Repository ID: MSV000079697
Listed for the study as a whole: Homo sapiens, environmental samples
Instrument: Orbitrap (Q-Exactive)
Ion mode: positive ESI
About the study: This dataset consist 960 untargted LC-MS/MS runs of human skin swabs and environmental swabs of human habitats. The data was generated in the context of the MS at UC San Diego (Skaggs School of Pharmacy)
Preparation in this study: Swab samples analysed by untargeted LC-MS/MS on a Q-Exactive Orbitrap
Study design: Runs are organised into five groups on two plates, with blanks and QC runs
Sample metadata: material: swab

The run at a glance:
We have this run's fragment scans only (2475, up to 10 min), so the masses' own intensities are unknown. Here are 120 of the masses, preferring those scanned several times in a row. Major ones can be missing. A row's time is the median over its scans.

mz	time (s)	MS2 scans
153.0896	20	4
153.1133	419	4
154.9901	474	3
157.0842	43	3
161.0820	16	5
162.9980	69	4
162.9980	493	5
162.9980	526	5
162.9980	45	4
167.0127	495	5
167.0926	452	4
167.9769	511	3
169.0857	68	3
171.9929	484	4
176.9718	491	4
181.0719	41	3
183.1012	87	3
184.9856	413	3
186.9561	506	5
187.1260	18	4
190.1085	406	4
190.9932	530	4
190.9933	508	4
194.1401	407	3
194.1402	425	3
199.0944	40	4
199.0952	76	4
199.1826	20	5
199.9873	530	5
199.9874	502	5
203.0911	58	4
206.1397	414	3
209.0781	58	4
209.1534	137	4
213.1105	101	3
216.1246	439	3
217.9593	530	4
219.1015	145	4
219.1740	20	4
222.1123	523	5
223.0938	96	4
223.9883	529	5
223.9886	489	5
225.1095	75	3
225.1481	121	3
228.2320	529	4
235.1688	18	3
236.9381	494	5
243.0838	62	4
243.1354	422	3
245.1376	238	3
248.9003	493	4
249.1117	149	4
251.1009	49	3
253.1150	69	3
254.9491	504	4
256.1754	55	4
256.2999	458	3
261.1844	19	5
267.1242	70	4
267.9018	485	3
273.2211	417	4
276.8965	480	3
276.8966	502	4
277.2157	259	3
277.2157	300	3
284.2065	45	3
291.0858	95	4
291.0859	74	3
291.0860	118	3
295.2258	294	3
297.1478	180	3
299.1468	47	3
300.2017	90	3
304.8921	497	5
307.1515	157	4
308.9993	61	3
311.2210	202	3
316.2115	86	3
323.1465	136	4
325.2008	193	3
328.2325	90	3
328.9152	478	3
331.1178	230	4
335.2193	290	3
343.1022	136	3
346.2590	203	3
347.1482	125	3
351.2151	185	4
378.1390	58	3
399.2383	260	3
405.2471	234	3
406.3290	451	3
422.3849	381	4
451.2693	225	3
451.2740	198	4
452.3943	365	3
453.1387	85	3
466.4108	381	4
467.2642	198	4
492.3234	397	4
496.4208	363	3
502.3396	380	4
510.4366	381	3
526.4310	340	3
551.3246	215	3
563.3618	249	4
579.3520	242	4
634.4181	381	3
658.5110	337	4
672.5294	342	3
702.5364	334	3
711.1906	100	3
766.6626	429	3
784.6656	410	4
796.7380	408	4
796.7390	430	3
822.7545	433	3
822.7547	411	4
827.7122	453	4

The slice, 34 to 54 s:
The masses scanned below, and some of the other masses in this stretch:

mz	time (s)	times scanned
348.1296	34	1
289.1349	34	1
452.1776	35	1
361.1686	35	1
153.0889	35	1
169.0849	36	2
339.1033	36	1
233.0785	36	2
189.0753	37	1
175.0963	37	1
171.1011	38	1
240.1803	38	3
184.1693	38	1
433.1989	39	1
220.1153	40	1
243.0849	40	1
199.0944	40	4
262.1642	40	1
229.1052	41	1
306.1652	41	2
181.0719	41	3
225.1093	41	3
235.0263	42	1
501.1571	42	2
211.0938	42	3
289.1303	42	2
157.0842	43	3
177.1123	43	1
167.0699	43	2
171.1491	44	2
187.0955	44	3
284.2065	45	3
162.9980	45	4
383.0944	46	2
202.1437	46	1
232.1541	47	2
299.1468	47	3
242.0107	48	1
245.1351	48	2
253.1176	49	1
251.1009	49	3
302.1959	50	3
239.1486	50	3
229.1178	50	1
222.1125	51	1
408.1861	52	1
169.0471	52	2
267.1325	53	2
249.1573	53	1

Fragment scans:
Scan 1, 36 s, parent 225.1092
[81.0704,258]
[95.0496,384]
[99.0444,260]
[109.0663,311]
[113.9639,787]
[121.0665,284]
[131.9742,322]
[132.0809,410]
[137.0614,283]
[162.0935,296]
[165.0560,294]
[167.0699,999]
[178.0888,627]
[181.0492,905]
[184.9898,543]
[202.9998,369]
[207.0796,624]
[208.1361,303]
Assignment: Small ions: 99.0444 C5H7O2+, 81.0704 C6H9+. Formula: undetermined. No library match.

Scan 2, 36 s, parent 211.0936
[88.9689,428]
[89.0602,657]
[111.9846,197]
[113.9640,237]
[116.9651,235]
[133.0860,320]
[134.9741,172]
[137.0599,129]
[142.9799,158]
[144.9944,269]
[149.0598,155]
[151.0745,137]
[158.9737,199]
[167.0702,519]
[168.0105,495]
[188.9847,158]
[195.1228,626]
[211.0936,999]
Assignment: Small ions: 133.0860 C6H13O3+, 89.0602 C4H9O2+. Formula: undetermined. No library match.

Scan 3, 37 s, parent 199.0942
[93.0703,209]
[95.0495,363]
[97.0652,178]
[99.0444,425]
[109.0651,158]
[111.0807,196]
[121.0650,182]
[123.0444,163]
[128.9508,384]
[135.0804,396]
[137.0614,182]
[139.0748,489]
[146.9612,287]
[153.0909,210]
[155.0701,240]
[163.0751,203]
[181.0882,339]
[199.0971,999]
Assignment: Small ions: 123.0444 C7H7O2+. Formula: undetermined. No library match.

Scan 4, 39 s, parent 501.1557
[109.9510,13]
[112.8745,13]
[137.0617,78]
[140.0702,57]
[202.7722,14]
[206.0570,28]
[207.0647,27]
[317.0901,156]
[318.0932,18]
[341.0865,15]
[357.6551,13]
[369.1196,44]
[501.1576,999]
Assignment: Tentative composition C20H30NaO13+. This scan alone may not settle the call.

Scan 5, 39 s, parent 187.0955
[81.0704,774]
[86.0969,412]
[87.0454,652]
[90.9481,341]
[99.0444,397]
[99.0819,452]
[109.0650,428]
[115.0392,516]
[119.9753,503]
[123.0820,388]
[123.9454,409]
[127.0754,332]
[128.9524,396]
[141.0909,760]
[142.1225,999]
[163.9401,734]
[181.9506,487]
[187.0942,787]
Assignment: Neutral losses: CH2O2 to 141.0909, C2H4O2 to 127.0754. Small ions: 127.0754 C7H11O2+, 115.0392 C5H7O3+, 109.0650 C7H9O+, 99.0444 C5H7O2+, 81.0704 C6H9+. Formula: undetermined. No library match.

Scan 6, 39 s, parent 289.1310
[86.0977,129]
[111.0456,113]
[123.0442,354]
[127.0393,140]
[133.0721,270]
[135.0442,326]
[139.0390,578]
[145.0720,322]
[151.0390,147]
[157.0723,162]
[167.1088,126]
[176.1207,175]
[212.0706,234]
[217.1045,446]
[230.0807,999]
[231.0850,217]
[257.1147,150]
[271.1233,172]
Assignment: Small ions: 139.0390 C7H7O3+, 127.0393 C6H7O3+, 123.0442 C7H7O2+. Formula: undetermined. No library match.

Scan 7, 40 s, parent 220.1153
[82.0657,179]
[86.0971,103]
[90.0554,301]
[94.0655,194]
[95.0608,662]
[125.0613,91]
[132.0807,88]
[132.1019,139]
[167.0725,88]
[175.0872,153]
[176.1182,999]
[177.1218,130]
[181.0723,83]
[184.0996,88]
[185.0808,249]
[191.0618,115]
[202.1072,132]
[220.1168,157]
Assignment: Tentative composition C9H18NO5+. Much of the strong signal is not assigned to this ion.

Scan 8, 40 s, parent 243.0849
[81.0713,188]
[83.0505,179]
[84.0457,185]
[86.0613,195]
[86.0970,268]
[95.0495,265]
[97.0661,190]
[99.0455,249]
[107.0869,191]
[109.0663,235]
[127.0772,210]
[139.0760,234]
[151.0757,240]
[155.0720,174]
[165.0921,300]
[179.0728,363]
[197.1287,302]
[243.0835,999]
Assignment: Small ions: 95.0495 C6H7O+. Formula: undetermined. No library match.

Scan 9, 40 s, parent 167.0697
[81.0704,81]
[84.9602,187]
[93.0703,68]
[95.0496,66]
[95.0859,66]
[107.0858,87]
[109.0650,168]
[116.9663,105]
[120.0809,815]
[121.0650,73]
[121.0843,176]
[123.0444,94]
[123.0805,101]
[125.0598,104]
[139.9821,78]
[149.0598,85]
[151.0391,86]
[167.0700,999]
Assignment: Neutral losses: H2O to 149.0598, C2H2O to 125.0598. Small ions: 125.0598 C7H9O2+, 123.0444 C7H7O2+, 121.0650 C8H9O+, 109.0650 C7H9O+, 107.0858 C8H11+, 95.0859 C7H11+, 95.0496 C6H7O+, 93.0703 C7H9+, 81.0704 C6H9+. Formula: undetermined. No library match.

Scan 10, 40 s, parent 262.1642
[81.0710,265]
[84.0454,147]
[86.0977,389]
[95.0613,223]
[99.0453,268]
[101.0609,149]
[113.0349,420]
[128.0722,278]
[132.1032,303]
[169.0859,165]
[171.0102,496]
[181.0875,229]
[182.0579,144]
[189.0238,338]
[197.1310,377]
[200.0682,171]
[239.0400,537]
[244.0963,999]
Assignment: The ion is C12H24NO5+. This scan alone may not settle the call.

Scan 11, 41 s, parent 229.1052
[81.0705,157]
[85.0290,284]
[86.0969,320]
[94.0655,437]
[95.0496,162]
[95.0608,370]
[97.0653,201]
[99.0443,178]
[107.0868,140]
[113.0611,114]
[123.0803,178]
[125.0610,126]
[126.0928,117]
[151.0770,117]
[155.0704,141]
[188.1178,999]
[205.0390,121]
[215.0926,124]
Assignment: Small ions: 155.0704 C8H11O3+, 95.0608 C5H7N2+, 94.0655 C6H8N+, 86.0969 C5H12N+. Formula: undetermined. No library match.

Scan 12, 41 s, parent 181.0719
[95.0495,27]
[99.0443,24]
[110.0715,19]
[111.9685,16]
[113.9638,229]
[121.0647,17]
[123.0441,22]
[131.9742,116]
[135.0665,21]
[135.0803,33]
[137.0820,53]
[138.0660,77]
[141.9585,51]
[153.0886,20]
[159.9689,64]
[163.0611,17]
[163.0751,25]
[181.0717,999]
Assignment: Tentative composition C7H9N4O2+.

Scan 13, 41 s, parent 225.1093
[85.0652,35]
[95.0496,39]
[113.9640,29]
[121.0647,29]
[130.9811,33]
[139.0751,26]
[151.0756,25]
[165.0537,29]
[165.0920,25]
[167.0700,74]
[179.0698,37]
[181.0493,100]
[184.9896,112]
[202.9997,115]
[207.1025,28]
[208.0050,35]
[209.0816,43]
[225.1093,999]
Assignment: Tentative composition C10H18NaO4+. This scan alone may not settle the call.

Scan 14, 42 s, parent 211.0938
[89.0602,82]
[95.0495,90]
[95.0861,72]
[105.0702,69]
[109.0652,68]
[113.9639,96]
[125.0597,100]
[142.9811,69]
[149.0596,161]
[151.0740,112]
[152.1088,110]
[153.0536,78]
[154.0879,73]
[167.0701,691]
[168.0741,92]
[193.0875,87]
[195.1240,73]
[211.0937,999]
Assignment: Neutral losses: C2H4O2 to 151.0740. Small ions: 95.0861 C7H11+, 89.0602 C4H9O2+. Formula: undetermined. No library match.

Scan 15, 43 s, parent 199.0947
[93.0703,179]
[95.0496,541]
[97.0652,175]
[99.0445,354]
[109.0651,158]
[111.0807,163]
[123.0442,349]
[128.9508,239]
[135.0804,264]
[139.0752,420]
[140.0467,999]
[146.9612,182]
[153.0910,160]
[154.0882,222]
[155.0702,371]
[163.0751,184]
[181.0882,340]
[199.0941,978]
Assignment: Small ions: 123.0442 C7H7O2+. Formula: undetermined. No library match.

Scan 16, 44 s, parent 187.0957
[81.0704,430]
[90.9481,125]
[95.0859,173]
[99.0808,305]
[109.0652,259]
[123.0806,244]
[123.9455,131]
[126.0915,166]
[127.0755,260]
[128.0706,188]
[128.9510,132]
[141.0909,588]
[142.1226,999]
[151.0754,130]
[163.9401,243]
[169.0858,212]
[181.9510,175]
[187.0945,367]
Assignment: Likely formula C9H14O4 ([M+H]+, ion C9H15O4+). This scan alone may not settle the call.
Assigned peaks: 187.0945 precursor; 169.0858 C9H13O3+ (H2O lost); 151.0754 C9H11O2+ (2 H2O lost); 141.0909 C8H13O2+ (CH2O2 lost); 127.0755 C7H11O2+ (C2H4O2 lost); 109.0652 C7H9O+ (C2H6O3 lost); 99.0808 C6H11O+ (C3H4O3 lost); 95.0859 C7H11+ (C2H4O4 lost); 81.0704 C6H9+

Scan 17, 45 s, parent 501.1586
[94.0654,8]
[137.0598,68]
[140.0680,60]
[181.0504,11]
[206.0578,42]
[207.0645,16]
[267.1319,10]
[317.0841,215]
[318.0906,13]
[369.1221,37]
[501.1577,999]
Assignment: [M+Na]+ of C20H30O13; a weak lead is COc1cc(OC)c(OC2OC(COC3OCC(O)(CO)C3O)C(O)C(O)C2O)c(OC)c1 or something close to it. Class: Organooxygen compounds.
Assigned peaks: 501.1577 precursor; 317.0841 C11H18NaO9+; 207.0645 C11H11O4+; 206.0578 C11H10O4+•; 181.0504 C9H9O4+; 137.0598 C8H9O2+

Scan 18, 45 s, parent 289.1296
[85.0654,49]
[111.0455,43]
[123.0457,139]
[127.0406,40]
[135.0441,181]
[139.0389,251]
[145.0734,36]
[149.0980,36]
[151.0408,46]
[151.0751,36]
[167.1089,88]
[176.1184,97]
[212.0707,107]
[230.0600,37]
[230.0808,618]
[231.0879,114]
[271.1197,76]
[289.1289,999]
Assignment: Likely formula C14H16N4O3 ([M+H]+, ion C14H17N4O3+).
Assigned peaks: 289.1289 precursor; 271.1197 C14H15N4O2+ (H2O lost); 231.0879 C11H11N4O2+ (C3H6O lost); 230.0808 C13H12NO3+ (CH5N3 lost); 212.0707 C13H10NO2+ (CH7N3O lost); 176.1184 C10H14N3+; 151.0751 C9H11O2+; 139.0389 C7H7O3+; 135.0441 C8H7O2+; 85.0654 C5H9O+

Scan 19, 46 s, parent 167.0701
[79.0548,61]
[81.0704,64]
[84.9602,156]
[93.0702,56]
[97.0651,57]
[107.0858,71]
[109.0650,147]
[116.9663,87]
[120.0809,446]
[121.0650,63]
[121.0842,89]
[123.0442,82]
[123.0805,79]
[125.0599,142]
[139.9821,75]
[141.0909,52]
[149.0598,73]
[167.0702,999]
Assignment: Neutral losses: H2O to 149.0598, C2H2O to 125.0599, CH2O2 to 121.0650, C3H2O3 to 81.0704. Small ions: 125.0599 C7H9O2+, 123.0442 C7H7O2+, 121.0650 C8H9O+, 109.0650 C7H9O+, 107.0858 C8H11+, 97.0651 C6H9O+, 93.0702 C7H9+, 81.0704 C6H9+, 79.0548 C6H7+. Formula: undetermined. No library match.

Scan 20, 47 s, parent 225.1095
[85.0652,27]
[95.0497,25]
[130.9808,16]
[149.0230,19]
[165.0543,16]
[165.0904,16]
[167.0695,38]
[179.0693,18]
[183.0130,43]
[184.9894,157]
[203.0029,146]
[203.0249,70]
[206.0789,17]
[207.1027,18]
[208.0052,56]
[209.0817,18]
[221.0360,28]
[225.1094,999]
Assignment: Tentative composition C10H18NaO4+. This scan alone may not settle the call.

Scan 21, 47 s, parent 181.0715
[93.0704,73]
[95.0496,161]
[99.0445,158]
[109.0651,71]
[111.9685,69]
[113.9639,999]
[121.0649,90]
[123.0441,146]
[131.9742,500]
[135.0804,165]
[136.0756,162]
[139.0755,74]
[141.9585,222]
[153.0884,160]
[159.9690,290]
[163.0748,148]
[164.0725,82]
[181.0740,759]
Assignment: Small ions: 135.0804 C9H11O+, 123.0441 C7H7O2+, 121.0649 C8H9O+. Formula: undetermined. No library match.

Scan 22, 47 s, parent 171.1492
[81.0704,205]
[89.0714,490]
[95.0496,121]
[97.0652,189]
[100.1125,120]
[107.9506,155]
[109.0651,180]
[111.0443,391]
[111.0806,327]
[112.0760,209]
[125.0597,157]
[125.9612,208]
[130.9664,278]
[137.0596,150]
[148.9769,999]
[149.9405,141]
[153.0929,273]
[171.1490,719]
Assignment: Tentative composition C9H19N2O+. Much of the strong signal is not assigned to this ion.

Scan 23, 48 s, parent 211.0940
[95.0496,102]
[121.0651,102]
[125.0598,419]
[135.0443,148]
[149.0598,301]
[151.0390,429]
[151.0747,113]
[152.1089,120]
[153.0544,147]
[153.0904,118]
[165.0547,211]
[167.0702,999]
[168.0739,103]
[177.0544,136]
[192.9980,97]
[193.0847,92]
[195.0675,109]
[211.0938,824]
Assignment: Tentative composition C9H16NaO4+. This scan alone may not settle the call.

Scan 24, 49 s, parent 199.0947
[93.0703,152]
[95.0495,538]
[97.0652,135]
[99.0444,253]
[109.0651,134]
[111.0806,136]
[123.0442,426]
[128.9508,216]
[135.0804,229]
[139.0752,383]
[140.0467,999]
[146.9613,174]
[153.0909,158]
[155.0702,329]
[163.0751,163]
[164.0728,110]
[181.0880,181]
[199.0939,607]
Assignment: Neutral losses: 2 H2O to 163.0751. Small ions: 123.0442 C7H7O2+. Formula: undetermined. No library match.

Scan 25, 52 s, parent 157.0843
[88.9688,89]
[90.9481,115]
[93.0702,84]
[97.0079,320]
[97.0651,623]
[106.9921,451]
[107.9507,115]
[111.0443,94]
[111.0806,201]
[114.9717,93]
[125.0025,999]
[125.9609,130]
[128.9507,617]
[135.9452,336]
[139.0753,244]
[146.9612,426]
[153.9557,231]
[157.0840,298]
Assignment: Tentative composition C6H14NaO3+. This spectrum alone may not be enough to confirm it. Much of the strong signal is not assigned to this ion.

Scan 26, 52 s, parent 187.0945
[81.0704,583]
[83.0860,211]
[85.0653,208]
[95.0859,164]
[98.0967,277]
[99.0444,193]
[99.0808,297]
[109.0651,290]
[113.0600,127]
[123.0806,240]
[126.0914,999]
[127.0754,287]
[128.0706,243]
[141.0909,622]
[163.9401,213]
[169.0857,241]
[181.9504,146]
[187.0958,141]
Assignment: Likely formula C9H14O4 ([M+H]+, ion C9H15O4+).
Assigned peaks: 187.0958 precursor; 169.0857 C9H13O3+ (H2O lost); 141.0909 C8H13O2+ (CH2O2 lost); 127.0754 C7H11O2+ (C2H4O2 lost); 113.0600 C6H9O2+ (C3H6O2 lost); 109.0651 C7H9O+ (C2H6O3 lost); 99.0808 C6H11O+ (C3H4O3 lost); 99.0444 C5H7O2+ (C4H8O2 lost); 95.0859 C7H11+ (C2H4O4 lost); 85.0653 C5H9O+; 83.0860 C6H11+; 81.0704 C6H9+

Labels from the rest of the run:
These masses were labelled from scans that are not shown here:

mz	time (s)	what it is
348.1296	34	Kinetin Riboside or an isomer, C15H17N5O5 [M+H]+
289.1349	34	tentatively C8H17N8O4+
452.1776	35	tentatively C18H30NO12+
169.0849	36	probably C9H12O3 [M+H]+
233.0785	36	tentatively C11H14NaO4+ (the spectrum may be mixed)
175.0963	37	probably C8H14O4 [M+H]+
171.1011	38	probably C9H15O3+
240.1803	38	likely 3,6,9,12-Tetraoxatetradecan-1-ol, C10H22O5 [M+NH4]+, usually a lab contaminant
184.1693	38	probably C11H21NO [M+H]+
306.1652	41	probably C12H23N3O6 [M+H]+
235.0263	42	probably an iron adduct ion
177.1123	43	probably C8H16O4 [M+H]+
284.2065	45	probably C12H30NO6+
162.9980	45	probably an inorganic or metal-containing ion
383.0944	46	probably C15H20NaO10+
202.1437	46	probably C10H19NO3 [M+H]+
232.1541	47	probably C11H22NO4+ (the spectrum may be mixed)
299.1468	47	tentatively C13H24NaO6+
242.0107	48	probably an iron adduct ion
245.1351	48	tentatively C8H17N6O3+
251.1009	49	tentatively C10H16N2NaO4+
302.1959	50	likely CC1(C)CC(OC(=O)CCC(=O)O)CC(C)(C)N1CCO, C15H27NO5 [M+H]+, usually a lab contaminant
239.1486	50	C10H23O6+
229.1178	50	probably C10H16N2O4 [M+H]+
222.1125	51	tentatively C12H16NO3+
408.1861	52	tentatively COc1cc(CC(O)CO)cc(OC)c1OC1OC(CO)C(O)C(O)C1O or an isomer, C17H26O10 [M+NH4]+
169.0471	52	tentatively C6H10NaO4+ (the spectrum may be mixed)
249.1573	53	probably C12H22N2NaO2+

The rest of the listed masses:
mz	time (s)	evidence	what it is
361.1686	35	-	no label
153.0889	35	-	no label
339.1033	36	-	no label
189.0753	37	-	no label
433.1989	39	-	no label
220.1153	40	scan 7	tentatively C9H18NO5+ (the spectrum may be mixed)
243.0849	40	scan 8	no label
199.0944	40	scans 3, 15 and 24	no label
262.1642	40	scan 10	probably C12H24NO5+
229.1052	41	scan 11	no label
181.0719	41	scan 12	tentatively C7H9N4O2+
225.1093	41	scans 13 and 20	tentatively C10H18NaO4+
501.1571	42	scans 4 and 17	tentatively COc1cc(OC)c(OC2OC(COC3OCC(O)(CO)C3O)C(O)C(O)C2O)c(OC)c1 or an isomer, C20H30O13 [M+Na]+
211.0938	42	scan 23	tentatively C9H16NaO4+
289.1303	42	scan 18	probably C14H16N4O3 [M+H]+
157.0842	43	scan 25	tentatively C6H14NaO3+ (the spectrum may be mixed)
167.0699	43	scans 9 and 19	no label
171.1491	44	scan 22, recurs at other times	tentatively C9H19N2O+ (the spectrum may be mixed) (perhaps background, or a peak's tail)
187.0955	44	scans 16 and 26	probably C9H14O4 [M+H]+
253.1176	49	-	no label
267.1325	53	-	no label